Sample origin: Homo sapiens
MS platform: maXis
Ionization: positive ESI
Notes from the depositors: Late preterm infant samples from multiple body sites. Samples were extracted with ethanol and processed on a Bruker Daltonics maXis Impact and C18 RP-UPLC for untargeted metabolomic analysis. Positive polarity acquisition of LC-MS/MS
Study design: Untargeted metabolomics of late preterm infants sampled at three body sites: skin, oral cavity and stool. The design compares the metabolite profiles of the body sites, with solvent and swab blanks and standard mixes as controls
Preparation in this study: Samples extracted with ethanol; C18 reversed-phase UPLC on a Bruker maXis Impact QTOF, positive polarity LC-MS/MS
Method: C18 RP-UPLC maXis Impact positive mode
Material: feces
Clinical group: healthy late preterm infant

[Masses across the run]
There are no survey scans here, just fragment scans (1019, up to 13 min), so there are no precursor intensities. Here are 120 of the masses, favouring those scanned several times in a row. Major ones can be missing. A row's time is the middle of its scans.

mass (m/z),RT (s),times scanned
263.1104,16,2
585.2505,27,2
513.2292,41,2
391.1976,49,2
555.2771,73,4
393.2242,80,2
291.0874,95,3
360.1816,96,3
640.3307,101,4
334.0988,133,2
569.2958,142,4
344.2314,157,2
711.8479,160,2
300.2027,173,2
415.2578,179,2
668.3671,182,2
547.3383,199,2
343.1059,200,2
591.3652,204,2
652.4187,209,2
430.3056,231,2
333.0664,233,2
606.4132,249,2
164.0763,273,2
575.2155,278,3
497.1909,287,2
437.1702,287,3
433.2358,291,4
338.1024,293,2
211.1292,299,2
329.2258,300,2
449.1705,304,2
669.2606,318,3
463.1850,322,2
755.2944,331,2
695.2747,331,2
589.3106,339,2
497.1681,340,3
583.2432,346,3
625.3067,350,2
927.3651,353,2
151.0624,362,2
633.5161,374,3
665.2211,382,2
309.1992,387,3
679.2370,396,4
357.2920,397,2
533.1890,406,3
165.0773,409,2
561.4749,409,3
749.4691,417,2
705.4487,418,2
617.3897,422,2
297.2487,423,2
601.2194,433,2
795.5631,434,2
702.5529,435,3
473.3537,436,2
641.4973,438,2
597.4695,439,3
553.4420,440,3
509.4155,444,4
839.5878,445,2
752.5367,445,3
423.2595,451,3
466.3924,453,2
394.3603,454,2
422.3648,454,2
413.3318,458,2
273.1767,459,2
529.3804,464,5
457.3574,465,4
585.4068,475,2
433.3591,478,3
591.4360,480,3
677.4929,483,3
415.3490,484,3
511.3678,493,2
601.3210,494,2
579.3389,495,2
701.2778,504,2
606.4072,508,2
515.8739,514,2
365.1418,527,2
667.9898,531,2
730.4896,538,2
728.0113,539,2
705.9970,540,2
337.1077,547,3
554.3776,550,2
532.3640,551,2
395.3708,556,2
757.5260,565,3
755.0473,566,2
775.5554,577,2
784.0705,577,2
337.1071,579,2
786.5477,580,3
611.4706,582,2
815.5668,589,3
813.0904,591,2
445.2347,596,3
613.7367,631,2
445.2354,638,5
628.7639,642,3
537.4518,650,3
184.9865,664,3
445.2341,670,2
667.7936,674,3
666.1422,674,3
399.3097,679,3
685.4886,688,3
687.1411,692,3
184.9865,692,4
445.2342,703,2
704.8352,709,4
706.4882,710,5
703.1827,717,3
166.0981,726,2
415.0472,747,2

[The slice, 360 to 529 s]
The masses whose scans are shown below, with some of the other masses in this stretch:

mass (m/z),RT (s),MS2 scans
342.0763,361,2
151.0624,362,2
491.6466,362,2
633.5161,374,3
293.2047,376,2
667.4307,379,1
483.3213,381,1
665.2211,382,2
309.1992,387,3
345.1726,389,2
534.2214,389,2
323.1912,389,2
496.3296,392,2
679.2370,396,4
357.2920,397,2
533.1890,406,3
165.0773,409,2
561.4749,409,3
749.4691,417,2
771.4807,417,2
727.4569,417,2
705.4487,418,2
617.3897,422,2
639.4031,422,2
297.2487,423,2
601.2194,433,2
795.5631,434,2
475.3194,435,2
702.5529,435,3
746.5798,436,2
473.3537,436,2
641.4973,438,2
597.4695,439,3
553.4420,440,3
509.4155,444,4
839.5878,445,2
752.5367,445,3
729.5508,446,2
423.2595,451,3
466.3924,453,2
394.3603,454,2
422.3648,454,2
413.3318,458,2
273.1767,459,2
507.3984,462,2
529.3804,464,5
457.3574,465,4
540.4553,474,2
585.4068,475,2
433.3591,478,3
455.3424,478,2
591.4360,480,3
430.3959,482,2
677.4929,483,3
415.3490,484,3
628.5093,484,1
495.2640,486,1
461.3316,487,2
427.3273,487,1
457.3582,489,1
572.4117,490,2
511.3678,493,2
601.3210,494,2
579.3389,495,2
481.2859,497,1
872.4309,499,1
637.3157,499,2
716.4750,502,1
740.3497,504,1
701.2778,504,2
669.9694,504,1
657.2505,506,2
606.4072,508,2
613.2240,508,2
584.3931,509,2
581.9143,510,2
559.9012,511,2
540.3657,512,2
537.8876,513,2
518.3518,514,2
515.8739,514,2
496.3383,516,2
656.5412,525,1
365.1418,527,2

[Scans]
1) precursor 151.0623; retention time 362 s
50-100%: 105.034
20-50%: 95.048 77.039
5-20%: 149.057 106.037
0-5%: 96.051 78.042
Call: Ion C6H7N4O+, likely [M+H]+ of C6H6N4O; structure open. Estimated probability 0.91.

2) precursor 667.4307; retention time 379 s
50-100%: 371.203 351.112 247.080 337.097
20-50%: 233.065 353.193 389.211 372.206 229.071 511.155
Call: Formula candidates: C37H64O8P+ 0.40; C39H59N2O7+ 0.09. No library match.

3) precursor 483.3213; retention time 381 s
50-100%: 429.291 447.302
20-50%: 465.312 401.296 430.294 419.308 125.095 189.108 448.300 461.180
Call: The ion is best explained as C29H43N2O4+.
Peak formulas, by exact mass:
- 125.095 = C8H13O+
- 401.296 = C28H37N2+
- 419.308 = C28H39N2O+ (loss of CH2O2 + H2O)
- 429.291 = C29H37N2O+ (loss of 3 H2O)
- 447.302 = C29H39N2O2+ (loss of 2 H2O)
- 465.312 = C29H41N2O3+ (loss of H2O)

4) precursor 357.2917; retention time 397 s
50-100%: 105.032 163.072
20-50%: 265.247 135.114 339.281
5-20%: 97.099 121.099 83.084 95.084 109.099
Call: Precursor loses H2O to 339.281. Fragments with one fitting formula: 83.084 C6H11+. No confident formula. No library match.

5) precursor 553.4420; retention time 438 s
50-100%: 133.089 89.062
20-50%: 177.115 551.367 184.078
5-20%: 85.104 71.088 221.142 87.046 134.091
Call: Composition C28H61N2O8+; not identified further. This ion alone may not settle the call. Estimated probability 0.90.
Peak formulas, by exact mass:
- 184.078 = C12H10NO+

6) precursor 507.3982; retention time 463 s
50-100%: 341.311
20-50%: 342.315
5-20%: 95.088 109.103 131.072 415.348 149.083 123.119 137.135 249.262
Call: Fragments with one fitting formula: 123.119 C9H15+, 109.103 C8H13+. No confident formula. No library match.

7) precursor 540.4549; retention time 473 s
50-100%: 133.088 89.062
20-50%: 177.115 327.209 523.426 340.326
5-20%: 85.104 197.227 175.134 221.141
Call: Precursor loses NH3 to 523.426. No confident formula. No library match.

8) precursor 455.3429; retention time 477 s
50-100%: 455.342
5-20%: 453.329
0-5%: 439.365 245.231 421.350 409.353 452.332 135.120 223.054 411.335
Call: No confident formula. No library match.

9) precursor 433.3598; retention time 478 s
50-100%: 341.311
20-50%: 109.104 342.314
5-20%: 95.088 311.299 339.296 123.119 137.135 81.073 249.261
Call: Formula candidates: C30H45N2+ 0.42. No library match.

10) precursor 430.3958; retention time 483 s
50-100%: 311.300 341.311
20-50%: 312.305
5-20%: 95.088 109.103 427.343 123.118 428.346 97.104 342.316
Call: Fragments with one fitting formula: 123.118 C9H15+, 109.103 C8H13+. No confident formula. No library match.

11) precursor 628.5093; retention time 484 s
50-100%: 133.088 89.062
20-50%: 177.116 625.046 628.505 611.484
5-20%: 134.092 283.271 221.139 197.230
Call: Precursor loses NH3 to 611.484. No confident formula. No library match.

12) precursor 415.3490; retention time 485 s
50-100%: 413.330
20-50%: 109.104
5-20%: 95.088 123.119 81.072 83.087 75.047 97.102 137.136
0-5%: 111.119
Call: Fragments with one fitting formula: 97.102 C7H13+, 83.087 C6H11+. No confident formula. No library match.

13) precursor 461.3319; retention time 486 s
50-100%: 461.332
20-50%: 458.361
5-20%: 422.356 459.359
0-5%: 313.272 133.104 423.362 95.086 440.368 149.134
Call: Fragments with one fitting formula: 149.134 C11H17+, 95.086 C7H11+. No confident formula. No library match.

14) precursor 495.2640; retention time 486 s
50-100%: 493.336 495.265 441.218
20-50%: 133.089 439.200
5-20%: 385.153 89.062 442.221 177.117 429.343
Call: Ion formula probably C30H40O4P+. A better scan would help confirm this.

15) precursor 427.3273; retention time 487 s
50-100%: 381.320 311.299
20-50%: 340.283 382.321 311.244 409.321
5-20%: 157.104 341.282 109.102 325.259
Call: Precursor loses H2O to 409.321, CH2O2 to 381.320. Fragments with one fitting formula: 109.102 C8H13+. No confident formula. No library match.

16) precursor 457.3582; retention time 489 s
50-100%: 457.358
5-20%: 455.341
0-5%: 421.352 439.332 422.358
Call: Ion formula probably C30H47O3+. What was isolated is the M+2 isotope of that ion.

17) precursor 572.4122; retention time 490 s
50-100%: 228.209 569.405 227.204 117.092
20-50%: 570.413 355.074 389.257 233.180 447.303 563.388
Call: Ion formula probably C31H58NO8+. The call may need more than this one scan.

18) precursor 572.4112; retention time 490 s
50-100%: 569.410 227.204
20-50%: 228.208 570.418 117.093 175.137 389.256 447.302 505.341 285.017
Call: Ion formula probably C31H58NO8+. The call may need more than this one scan.

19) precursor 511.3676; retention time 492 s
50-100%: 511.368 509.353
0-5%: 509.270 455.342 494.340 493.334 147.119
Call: Formula candidates: C27H51N4O3S+ 0.11. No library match.

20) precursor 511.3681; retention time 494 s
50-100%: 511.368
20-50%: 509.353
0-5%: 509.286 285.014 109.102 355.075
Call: Formula candidates: C35H47N2O+ 0.12. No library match.

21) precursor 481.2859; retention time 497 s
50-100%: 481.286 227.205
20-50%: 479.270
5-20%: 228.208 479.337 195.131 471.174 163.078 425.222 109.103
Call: Ion formula probably C32H37N2O2+. A better scan would help confirm this.

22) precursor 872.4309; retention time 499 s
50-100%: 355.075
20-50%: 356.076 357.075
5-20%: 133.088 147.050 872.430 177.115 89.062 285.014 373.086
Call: Likely siloxane background ion. A better scan would help confirm this. Estimated probability 0.79.

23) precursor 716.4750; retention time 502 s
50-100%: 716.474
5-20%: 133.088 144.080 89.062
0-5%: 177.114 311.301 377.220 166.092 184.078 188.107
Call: Fragments with one fitting formula: 89.062 C4H9O2+. Commonly read as 89.062 (polyethylene glycol unit), though other structures fit. No confident formula. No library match.

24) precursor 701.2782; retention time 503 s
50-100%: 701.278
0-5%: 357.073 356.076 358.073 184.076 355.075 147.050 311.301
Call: Formula candidates: C35H40F3N4O8+ 0.81. The first would be C35H39F3N4O8 as [M+H]+. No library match.

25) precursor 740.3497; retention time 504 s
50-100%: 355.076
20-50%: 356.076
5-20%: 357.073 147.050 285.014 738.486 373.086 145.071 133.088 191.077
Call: Likely siloxane background ion. A better scan would help confirm this. Estimated probability 0.77.

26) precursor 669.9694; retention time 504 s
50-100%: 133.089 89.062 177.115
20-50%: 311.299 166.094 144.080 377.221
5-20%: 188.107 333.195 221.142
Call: No confident formula. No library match.

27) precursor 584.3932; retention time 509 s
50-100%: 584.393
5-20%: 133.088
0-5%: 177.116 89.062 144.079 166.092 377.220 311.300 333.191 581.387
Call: Fragments with one fitting formula: 89.062 C4H9O2+. Commonly read as 89.062 (polyethylene glycol unit), though other structures fit. No confident formula. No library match.

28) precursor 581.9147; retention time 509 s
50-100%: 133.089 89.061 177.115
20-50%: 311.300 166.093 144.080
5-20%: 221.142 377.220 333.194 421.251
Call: Fragments with one fitting formula: 89.061 C4H9O2+. Commonly read as 89.061 (polyethylene glycol unit), though other structures fit. No confident formula. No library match.

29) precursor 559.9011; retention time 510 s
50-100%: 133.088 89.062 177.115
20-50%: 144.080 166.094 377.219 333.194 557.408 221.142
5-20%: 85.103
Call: Fragments with one fitting formula: 89.062 C4H9O2+, 85.103 C6H13+. Commonly read as 89.062 (polyethylene glycol unit), though other structures fit. No confident formula. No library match.

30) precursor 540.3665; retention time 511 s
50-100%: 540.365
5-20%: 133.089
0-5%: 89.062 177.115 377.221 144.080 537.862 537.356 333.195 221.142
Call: Fragments with one fitting formula: 89.062 C4H9O2+. Commonly read as 89.062 (polyethylene glycol unit), though other structures fit. No confident formula. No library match.

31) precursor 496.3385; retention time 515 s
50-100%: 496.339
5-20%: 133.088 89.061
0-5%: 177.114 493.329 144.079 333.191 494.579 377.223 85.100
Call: Fragments with one fitting formula: 89.061 C4H9O2+, 85.100 C6H13+. Commonly read as 89.061 (polyethylene glycol unit), though other structures fit. No confident formula. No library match.

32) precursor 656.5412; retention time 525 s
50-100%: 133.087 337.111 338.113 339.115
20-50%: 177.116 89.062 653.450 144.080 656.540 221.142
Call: Fragments with one fitting formula: 89.062 C4H9O2+. Commonly read as 89.062 (polyethylene glycol unit), though other structures fit. No confident formula. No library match.

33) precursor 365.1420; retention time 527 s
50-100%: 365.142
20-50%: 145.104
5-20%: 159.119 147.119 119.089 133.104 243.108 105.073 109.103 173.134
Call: Formula candidates: C19H25O5S+ 0.50. Assuming C19H25O5S+: fragments: 243.108 C12H19O3S+, 173.134 C13H17+, 147.119 C8H19S+, 145.104 C8H17S+, 133.104 C7H17S+, 119.089 C6H15S+, 109.103 C8H13+, 105.073 C5H13S+. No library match.

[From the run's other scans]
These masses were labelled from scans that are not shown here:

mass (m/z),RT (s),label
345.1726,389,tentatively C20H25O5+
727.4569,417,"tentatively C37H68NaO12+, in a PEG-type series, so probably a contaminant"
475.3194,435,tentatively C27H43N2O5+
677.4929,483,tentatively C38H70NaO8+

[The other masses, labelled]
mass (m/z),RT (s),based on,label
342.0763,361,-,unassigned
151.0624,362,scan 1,probably C6H6N4O [M+H]+
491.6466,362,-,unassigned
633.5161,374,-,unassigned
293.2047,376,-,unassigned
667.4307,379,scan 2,unassigned
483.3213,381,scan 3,C29H43N2O4+
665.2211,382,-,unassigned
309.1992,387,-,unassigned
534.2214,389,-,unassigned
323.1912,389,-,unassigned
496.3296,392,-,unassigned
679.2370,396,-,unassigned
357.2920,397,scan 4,unassigned
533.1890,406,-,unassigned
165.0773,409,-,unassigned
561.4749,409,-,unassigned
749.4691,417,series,"probably a PEG-type polymer or detergent, one of a series 44.026 Da apart in neutral mass"
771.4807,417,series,"probably a PEG-type polymer or detergent, one of a series 44.026 Da apart in neutral mass"
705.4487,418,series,"probably a PEG-type polymer or detergent, one of a series 44.026 Da apart in neutral mass"
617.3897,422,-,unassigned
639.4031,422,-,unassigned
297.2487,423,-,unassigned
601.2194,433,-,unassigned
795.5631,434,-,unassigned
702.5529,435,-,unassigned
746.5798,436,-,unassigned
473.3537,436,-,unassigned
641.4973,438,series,"probably a PEG-type polymer or detergent, one of a series 44.026 Da apart in neutral mass"
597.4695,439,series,"probably a PEG-type polymer or detergent, one of a series 44.026 Da apart in neutral mass"
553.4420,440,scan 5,probably C28H61N2O8+
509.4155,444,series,"probably a PEG-type polymer or detergent, one of a series 44.026 Da apart in neutral mass"
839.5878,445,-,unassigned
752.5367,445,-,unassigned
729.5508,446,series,"probably a PEG-type polymer or detergent, one of a series 44.026 Da apart in neutral mass"
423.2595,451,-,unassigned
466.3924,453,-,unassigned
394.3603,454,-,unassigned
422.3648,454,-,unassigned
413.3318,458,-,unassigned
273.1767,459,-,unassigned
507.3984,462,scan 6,unassigned
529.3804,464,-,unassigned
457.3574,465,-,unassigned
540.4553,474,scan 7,unassigned
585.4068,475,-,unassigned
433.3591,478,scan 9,unassigned
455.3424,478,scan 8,unassigned
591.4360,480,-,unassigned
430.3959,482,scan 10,unassigned
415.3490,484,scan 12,unassigned
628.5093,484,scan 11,unassigned
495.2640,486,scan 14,tentatively C30H40O4P+
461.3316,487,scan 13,unassigned
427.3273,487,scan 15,unassigned
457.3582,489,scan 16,perhaps an isotope peak of C30H47O3+
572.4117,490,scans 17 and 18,tentatively C31H58NO8+
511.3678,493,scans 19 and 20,unassigned
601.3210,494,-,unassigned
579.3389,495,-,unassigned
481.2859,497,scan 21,tentatively C32H37N2O2+
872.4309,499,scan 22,"probably a siloxane background ion, in a PEG-type series, so probably a contaminant"
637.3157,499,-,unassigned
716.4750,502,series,"probably a PEG-type polymer or detergent, one of a series 44.026 Da apart in neutral mass"
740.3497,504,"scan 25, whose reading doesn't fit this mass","probably a PEG-type polymer or detergent, one of a series 44.026 Da apart in neutral mass"
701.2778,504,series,"probably a PEG-type polymer or detergent, one of a series 44.026 Da apart in neutral mass"
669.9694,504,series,"probably a PEG-type polymer or detergent, one of a series 44.026 Da apart in neutral mass"
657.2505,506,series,"probably a PEG-type polymer or detergent, one of a series 44.026 Da apart in neutral mass"
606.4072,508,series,"probably a PEG-type polymer or detergent, one of a series 44.026 Da apart in neutral mass"
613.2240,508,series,"probably a PEG-type polymer or detergent, one of a series 44.026 Da apart in neutral mass"
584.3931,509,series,"probably a PEG-type polymer or detergent, one of a series 44.026 Da apart in neutral mass"
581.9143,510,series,"probably a PEG-type polymer or detergent, one of a series 44.026 Da apart in neutral mass"
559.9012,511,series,"probably a PEG-type polymer or detergent, one of a series 44.026 Da apart in neutral mass"
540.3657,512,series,"probably a PEG-type polymer or detergent, one of a series 44.026 Da apart in neutral mass"
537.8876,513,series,"probably a PEG-type polymer or detergent, one of a series 44.026 Da apart in neutral mass"
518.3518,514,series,"probably a PEG-type polymer or detergent, one of a series 44.026 Da apart in neutral mass"
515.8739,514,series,"probably a PEG-type polymer or detergent, one of a series 44.026 Da apart in neutral mass"
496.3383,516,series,"probably a PEG-type polymer or detergent, one of a series 44.026 Da apart in neutral mass"
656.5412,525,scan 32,unassigned
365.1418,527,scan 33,unassigned